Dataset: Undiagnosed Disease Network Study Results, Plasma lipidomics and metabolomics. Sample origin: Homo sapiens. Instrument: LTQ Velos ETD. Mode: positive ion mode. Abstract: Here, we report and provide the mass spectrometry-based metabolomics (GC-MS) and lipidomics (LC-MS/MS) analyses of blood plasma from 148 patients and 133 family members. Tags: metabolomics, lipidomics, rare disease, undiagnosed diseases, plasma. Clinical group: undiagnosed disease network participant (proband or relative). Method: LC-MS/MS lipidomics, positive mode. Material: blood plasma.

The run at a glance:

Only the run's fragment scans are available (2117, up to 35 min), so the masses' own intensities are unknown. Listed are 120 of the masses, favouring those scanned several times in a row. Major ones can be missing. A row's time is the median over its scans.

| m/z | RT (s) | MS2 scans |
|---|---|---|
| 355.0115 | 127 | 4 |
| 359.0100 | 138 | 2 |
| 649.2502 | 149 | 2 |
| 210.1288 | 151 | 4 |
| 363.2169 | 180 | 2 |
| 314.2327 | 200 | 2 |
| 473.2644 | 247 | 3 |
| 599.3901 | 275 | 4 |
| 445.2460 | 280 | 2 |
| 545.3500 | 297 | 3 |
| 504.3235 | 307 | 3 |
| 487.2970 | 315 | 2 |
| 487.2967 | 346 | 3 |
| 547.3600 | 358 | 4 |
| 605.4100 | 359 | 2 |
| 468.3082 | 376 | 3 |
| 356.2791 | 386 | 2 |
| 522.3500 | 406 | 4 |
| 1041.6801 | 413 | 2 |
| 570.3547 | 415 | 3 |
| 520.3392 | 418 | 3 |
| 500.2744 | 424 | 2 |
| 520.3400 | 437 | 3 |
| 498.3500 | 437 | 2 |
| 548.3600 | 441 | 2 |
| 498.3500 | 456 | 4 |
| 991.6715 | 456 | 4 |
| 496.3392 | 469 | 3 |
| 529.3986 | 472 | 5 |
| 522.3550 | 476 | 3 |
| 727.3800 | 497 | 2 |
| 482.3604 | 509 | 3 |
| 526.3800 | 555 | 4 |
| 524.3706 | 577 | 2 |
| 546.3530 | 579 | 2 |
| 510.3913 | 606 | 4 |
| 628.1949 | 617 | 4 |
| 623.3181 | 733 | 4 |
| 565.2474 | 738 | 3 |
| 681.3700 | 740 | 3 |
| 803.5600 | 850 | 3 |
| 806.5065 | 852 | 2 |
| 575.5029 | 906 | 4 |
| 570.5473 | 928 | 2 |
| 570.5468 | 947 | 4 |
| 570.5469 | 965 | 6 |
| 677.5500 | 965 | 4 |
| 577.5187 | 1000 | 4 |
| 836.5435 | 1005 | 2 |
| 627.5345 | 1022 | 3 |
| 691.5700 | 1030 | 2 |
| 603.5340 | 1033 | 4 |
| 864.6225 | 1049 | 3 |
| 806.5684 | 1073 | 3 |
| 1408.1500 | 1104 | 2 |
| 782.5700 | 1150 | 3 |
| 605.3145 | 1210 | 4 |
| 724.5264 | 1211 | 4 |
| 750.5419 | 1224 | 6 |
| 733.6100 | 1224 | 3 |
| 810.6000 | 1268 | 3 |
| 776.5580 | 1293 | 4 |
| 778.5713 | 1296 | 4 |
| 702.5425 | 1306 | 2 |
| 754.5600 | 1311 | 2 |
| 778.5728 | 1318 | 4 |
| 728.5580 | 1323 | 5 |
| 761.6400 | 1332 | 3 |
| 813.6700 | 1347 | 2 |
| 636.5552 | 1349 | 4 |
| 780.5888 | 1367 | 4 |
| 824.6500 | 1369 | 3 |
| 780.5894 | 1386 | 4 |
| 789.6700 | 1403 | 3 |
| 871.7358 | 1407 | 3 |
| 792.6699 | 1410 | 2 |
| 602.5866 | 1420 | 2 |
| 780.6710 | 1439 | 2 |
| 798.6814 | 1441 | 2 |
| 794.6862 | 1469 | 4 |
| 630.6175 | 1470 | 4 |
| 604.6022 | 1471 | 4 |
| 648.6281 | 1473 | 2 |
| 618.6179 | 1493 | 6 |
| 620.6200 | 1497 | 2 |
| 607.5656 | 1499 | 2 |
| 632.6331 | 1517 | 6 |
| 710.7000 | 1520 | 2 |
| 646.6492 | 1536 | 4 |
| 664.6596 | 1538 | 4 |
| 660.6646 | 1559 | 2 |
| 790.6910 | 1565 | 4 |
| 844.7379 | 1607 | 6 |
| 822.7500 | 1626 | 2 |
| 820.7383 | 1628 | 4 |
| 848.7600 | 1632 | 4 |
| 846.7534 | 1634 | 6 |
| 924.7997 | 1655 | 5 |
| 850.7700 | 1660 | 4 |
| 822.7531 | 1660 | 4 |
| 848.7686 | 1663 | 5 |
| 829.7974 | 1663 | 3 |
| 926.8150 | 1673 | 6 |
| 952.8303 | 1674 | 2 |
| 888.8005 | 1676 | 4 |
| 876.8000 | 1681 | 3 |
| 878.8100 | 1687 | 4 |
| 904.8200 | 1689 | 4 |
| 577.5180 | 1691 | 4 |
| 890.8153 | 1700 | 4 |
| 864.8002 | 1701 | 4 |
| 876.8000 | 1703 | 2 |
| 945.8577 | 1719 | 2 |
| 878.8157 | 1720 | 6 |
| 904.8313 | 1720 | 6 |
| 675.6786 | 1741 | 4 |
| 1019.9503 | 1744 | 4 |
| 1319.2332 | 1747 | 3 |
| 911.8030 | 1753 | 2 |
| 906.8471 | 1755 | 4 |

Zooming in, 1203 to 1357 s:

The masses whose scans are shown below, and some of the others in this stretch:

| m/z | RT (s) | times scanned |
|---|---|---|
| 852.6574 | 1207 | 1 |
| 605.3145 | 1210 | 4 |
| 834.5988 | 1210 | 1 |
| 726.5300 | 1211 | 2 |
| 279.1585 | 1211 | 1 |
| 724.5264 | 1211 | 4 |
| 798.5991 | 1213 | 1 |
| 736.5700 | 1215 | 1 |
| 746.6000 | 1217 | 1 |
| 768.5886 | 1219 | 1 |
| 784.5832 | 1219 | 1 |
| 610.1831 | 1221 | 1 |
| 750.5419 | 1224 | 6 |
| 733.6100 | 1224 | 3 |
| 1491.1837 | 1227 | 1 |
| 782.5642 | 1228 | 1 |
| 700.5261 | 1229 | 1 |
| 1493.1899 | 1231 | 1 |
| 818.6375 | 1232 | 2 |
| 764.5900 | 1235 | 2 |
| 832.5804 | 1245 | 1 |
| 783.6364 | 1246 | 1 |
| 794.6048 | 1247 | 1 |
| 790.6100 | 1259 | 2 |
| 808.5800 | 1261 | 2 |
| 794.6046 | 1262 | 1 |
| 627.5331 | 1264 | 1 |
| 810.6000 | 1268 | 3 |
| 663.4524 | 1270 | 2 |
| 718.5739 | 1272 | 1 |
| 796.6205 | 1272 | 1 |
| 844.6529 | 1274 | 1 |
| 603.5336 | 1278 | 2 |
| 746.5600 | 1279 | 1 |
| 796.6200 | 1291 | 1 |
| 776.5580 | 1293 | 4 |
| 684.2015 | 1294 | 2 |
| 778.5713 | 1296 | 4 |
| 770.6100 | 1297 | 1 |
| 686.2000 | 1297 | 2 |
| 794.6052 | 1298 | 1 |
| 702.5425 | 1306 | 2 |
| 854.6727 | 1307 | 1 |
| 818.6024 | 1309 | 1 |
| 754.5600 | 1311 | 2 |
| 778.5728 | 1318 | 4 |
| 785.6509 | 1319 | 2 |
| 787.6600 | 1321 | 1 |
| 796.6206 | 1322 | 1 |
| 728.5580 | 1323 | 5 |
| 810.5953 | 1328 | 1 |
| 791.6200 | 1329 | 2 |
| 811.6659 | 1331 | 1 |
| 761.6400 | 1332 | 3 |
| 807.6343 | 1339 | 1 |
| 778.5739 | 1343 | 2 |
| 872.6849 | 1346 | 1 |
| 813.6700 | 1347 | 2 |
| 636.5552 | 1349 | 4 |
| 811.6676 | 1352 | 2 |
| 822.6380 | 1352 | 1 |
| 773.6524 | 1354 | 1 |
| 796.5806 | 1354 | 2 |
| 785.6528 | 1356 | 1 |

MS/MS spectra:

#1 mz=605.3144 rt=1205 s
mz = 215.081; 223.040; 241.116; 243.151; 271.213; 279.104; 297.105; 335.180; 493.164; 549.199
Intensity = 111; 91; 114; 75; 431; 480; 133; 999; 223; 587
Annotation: Ion formula C33H51O6P2+; adduct and structure open. This scan alone may not settle the call.

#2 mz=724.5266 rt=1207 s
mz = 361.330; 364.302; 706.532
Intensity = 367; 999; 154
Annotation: Ion formula probably C41H75NO7P+. This scan alone may not settle the call.

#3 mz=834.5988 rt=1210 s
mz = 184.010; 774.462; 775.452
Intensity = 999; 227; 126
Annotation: Ion formula probably C48H85NO8P+. This scan alone may not settle the call.

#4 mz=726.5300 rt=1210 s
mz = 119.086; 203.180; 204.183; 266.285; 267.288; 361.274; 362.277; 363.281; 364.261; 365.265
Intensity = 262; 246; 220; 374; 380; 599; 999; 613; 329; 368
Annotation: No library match. No formula scored well. Fragments with one fitting formula: 119.086 C9H11+.

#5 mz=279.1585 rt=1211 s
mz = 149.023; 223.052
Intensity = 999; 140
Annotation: Ion C16H23O4+, likely [M+H]+ of C16H22O4; structure open. Class: Benzene and substituted derivatives.
Assigned peaks: 149.023 = C8H5O3+
Ranked candidates for C16H22O4 [M+H]+: Dibutyl phthalate, CCCCOC(=O)c1ccccc1C(=O)OCCCC, p=0.27 | Diisobutyl phthalate, CC(C)COC(=O)c1ccccc1C(=O)OCC(C)C, p=0.08 | Octyl hydrogen phthalate, CCCCCCCCOC(=O)c1ccccc1C(=O)O, p=0.07 | other, p=0.58

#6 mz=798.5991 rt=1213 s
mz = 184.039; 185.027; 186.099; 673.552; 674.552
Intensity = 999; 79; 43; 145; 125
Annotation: Ion formula probably C45H85NO8P+.
Assigned peaks: 184.039 = C11H6NO2+ | 673.552 = C39H78O6P+

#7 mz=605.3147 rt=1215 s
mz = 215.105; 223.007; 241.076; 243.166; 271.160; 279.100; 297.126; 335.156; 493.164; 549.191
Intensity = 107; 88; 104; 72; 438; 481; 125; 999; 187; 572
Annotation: Likely Bis (2,4-di-tert-butylphenyl) pentaerythritol diphosphite, CC(C)(C)c1ccc(OP2OCC3(CO2)COP(Oc2ccc(C(C)(C)C)cc2C(C)(C)C)OC3)c(C(C)(C)C)c1 (C33H50O6P2, [M+H]+). Class: Benzene and substituted derivatives. This scan alone may not settle the call.
Assigned peaks: 241.076 = C8H19O4P2+ | 271.160 = C11H29O3P2+
Ranked candidates for C33H50O6P2 [M+H]+: Bis (2,4-di-tert-butylphenyl) pentaerythritol diphosphite, CC(C)(C)c1ccc(OP2OCC3(CO2)COP(Oc2ccc(C(C)(C)C)cc2C(C)(C)C)OC3)c(C(C)(C)C)c1, p=0.73 | other, p=0.27

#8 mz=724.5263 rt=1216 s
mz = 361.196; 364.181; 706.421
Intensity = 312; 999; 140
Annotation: Ion formula probably C41H75NO7P+. This scan alone may not settle the call.

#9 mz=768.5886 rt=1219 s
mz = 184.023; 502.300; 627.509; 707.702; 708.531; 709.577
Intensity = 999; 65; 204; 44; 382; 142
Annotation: Ion formula probably C44H83NO7P+.

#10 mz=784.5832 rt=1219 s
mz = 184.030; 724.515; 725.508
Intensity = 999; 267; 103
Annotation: Ion formula probably C44H83NO8P+. This scan alone may not settle the call.

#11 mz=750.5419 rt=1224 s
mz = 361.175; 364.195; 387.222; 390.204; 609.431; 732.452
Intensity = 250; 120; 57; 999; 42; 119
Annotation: Ion formula probably C43H77NO7P+. Class: Glycerophospholipids. This scan alone may not settle the call.
Assigned peaks: 390.204 = C18H33NO6P+

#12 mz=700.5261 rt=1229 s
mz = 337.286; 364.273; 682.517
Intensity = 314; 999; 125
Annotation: Ion formula C39H75NO7P+; adduct and structure open. Class: Glycerophospholipids. This scan alone may not settle the call.
Assigned peaks: 337.286 = C18H42O3P+ | 682.517 = C39H73NO6P+ (H2O lost)

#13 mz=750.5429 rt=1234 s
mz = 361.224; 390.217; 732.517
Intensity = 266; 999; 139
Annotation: Ion formula probably C43H77NO7P+. This scan alone may not settle the call.

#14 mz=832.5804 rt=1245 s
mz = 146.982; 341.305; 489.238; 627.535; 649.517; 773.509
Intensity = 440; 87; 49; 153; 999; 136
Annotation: A weak lead: PC 38:4, C46H84NO8P, [M+Na]+.
Assigned peaks: 146.982 = C2H5NaO4P+ | 341.305 = C21H41O3+ | 489.238 = C25H39NaO6P+ | 773.509 = C43H75NaO8P+ (C3H9N lost)

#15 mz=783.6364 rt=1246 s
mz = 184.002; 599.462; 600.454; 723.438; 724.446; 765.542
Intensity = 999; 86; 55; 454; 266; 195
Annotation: Ion C45H88N2O6P+, likely [M+H]+ of C45H87N2O6P; structure open. This scan alone may not settle the call.
Assigned peaks: 184.002 = C3H7NO6P+

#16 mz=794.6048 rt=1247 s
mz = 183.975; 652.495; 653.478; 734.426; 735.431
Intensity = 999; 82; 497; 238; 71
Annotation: Ion formula probably C46H85NO7P+. This scan alone may not settle the call. Some main peaks are unassigned, so the spectrum may be mixed.

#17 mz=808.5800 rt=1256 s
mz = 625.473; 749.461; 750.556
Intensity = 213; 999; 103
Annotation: Ion formula probably C44H84NNaO8P+. This scan alone may not settle the call. Some main peaks are unassigned, so the spectrum may be mixed.

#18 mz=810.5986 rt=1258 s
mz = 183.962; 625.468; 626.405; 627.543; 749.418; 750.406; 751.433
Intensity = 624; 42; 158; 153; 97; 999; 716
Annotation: Ion formula probably C46H85NO8P+. This scan alone may not settle the call. Some main peaks are unassigned, so the spectrum may be mixed.

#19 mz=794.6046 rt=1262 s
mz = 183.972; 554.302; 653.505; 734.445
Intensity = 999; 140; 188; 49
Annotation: Ion formula probably C46H85NO7P+. This scan alone may not settle the call. Some main peaks are unassigned, so the spectrum may be mixed.

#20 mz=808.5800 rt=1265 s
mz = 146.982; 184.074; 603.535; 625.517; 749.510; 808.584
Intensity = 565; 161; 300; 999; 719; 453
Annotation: Ion formula probably C44H84NNaO8P+. Class: Glycerophospholipids.
Assigned peaks: 146.982 = C2H5NaO4P+ | 603.535 = C39H71O4+ | 749.510 = C41H75NaO8P+ (C3H9N lost) | 808.584 = C44H84NNaO8P+ (precursor)

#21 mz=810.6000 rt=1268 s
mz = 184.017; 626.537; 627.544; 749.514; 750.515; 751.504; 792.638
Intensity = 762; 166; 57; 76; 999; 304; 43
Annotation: Ion formula probably C46H85NO8P+. This scan alone may not settle the call.

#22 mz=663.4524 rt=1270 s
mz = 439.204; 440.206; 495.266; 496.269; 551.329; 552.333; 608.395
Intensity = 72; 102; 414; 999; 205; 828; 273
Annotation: Likely Tris(2,4-di-tert-butylphenyl)phosphate, CC(C)(C)c1ccc(OP(=O)(Oc2ccc(C(C)(C)C)cc2C(C)(C)C)Oc2ccc(C(C)(C)C)cc2C(C)(C)C)c(C(C)(C)C)c1 (C42H63O4P, [M+H]+).

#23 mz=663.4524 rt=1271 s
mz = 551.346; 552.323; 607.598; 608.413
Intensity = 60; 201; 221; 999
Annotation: Likely Tris(2,4-di-tert-butylphenyl)phosphate, CC(C)(C)c1ccc(OP(=O)(Oc2ccc(C(C)(C)C)cc2C(C)(C)C)Oc2ccc(C(C)(C)C)cc2C(C)(C)C)c(C(C)(C)C)c1 (C42H63O4P, [M+H]+). Class: Organic phosphoric acids and derivatives. This scan alone may not settle the call.
Ranked candidates for C42H63O4P [M+H]+: Tris(2,4-di-tert-butylphenyl)phosphate, CC(C)(C)c1ccc(OP(=O)(Oc2ccc(C(C)(C)C)cc2C(C)(C)C)Oc2ccc(C(C)(C)C)cc2C(C)(C)C)c(C(C)(C)C)c1, p=0.78 | other, p=0.22

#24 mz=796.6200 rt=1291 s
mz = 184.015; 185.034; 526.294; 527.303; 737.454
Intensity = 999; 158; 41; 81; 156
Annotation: Ion formula probably C46H87NO7P+.

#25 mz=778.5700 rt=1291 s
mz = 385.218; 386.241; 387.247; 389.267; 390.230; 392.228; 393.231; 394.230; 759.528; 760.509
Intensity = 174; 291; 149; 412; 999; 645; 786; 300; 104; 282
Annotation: Ion formula probably C45H81NO7P+. This scan alone may not settle the call.

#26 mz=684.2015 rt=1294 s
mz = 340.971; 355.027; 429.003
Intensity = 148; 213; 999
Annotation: Likely siloxane background ion. This scan alone may not settle the call.

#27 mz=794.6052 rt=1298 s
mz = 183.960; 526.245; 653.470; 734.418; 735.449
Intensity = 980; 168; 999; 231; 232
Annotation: Ion formula probably C46H85NO7P+. This scan alone may not settle the call. Some main peaks are unassigned, so the spectrum may be mixed.

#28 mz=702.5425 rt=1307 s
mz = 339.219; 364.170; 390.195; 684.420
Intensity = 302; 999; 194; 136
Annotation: Ion formula probably C39H77NO7P+. This scan alone may not settle the call.

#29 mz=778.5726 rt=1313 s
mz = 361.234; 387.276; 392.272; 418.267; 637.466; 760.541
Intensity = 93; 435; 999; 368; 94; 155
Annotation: Ion formula C45H81NO7P+; adduct and structure open. Class: Glycerophospholipids. This scan alone may not settle the call.
Assigned peaks: 760.541 = C45H77O7P+•

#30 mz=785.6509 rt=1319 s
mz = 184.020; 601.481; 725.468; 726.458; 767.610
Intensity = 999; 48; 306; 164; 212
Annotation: Ion formula C45H90N2O6P+; adduct and structure open. This scan alone may not settle the call.

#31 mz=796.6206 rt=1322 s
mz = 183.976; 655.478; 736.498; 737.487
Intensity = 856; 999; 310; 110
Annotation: Ion formula probably C46H87NO7P+. Some main peaks are unassigned, so the spectrum may be mixed.

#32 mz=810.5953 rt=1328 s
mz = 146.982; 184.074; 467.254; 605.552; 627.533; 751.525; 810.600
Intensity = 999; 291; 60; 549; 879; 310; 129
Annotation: Ion formula probably C44H86NNaO8P+. This scan alone may not settle the call.
Assigned peaks: 146.982 = C2H5NaO4P+ | 467.254 = C23H41NaO6P+ | 605.552 = C39H73O4+ | 751.525 = C41H77NaO8P+ (C3H9N lost) | 810.600 = C44H86NNaO8P+ (precursor)

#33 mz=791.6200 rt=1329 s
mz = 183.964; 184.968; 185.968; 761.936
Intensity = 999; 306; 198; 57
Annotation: Ion formula probably C47H84NO8+.

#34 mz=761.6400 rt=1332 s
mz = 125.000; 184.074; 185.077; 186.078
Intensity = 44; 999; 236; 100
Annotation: A weak lead: PE-Cer 41:1;O2, C43H87N2O6P, [M+H]+. The selected precursor is its M+2 isotope peak.

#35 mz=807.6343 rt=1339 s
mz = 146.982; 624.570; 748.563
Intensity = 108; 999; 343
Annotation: A weak lead: SM 40:2;O2, C45H89N2O6P, [M+Na]+.
Assigned peaks: 146.982 = C2H5NaO4P+ | 748.563 = C42H80NNaO6P+ (C3H9N lost)

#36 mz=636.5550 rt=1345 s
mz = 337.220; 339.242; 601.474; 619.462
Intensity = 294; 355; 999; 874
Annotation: Ion formula C39H74NO5+; adduct and structure open. This scan alone may not settle the call. Some main peaks are unassigned, so the spectrum may be mixed.

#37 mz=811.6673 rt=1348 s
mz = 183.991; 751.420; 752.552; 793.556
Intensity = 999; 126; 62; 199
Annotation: Ion formula C47H92N2O6P+; adduct and structure open. This scan alone may not settle the call.

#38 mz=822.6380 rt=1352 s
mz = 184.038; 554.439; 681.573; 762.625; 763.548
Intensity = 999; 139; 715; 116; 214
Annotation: Ion C48H89NO7P+, likely [M+H]+ of C48H88NO7P; structure open. Class: Glycerophospholipids. This scan alone may not settle the call.
Assigned peaks: 184.038 = C4H11NO5P+

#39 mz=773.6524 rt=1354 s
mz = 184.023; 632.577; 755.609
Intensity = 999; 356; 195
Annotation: Ion formula C44H90N2O6P+; adduct and structure open. This scan alone may not settle the call.

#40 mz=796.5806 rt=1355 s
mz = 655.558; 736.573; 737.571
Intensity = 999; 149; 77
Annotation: A weak lead: PE 38:1, C43H84NO8P, [M+Na]+.

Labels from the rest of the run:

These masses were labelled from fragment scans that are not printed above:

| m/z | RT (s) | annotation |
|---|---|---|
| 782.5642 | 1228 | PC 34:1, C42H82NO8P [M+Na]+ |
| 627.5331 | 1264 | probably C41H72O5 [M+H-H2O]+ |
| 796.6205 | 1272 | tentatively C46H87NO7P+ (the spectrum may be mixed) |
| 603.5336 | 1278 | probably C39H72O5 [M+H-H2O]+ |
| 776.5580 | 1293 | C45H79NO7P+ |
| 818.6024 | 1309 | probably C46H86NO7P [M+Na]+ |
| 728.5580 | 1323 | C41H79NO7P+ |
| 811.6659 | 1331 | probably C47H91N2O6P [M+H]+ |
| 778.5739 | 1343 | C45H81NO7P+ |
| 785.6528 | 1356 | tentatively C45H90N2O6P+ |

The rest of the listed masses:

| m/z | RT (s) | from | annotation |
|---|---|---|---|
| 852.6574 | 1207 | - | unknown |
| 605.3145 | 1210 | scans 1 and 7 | likely Bis (2,4-di-tert-butylphenyl) pentaerythritol diphosphite, C33H50O6P2 [M+H]+, usually a lab contaminant |
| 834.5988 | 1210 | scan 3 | tentatively C48H85NO8P+ |
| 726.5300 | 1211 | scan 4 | unknown |
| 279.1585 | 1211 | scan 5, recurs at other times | probably C16H22O4 [M+H]+ (perhaps background, or a peak's tail) |
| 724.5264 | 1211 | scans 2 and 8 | tentatively C41H75NO7P+ |
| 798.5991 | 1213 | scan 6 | tentatively C45H85NO8P+ |
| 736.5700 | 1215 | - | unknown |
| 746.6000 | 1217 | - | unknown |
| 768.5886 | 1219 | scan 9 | tentatively C44H83NO7P+ |
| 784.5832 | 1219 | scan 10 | tentatively C44H83NO8P+ |
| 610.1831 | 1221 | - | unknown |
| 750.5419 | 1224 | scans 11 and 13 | tentatively C43H77NO7P+ |
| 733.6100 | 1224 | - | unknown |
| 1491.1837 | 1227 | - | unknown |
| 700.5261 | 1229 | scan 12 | probably C39H75NO7P+ |
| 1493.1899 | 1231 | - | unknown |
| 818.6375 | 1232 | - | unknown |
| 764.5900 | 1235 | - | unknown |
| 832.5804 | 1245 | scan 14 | tentatively PC 38:4, C46H84NO8P [M+Na]+ |
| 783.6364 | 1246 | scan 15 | probably C45H87N2O6P [M+H]+ |
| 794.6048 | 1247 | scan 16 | tentatively C46H85NO7P+ (the spectrum may be mixed) |
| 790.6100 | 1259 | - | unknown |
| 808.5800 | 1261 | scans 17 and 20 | tentatively C44H84NNaO8P+ (the spectrum may be mixed) |
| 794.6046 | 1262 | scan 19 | tentatively C46H85NO7P+ (the spectrum may be mixed) |
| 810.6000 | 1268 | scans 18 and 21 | tentatively C46H85NO8P+ (the spectrum may be mixed) |
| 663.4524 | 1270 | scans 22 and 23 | likely Tris(2,4-di-tert-butylphenyl)phosphate, C42H63O4P [M+H]+, usually a lab contaminant |
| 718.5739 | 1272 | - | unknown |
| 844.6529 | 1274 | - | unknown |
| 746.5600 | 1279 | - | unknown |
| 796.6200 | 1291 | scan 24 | tentatively C46H87NO7P+ |
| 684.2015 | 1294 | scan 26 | probably a siloxane background ion |
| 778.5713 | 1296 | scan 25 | tentatively C45H81NO7P+ |
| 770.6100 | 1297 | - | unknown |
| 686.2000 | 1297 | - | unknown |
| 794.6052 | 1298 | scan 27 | tentatively C46H85NO7P+ (the spectrum may be mixed) |
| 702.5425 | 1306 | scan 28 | tentatively C39H77NO7P+ |
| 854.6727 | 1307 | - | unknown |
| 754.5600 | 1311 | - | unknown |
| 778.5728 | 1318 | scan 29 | probably C45H81NO7P+ |
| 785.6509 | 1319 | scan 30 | probably C45H90N2O6P+ |
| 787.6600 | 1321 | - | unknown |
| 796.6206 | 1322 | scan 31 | tentatively C46H87NO7P+ (the spectrum may be mixed) |
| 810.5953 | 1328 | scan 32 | tentatively C44H86NNaO8P+ |
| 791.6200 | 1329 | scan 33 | perhaps an isotope peak of C47H84NO8+ |
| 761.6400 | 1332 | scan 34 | perhaps an isotope peak of C43H88N2O6P+ |
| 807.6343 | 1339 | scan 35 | tentatively SM 40:2;O2, C45H89N2O6P [M+Na]+ |
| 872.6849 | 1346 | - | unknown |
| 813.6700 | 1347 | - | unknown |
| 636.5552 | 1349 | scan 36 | probably C39H74NO5+ (the spectrum may be mixed) |
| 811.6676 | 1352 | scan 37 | probably C47H92N2O6P+ |
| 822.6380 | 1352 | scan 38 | probably C48H88NO7P [M+H]+ |
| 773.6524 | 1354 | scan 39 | probably C44H90N2O6P+ |
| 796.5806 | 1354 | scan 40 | tentatively PE 38:1, C43H84NO8P [M+Na]+ |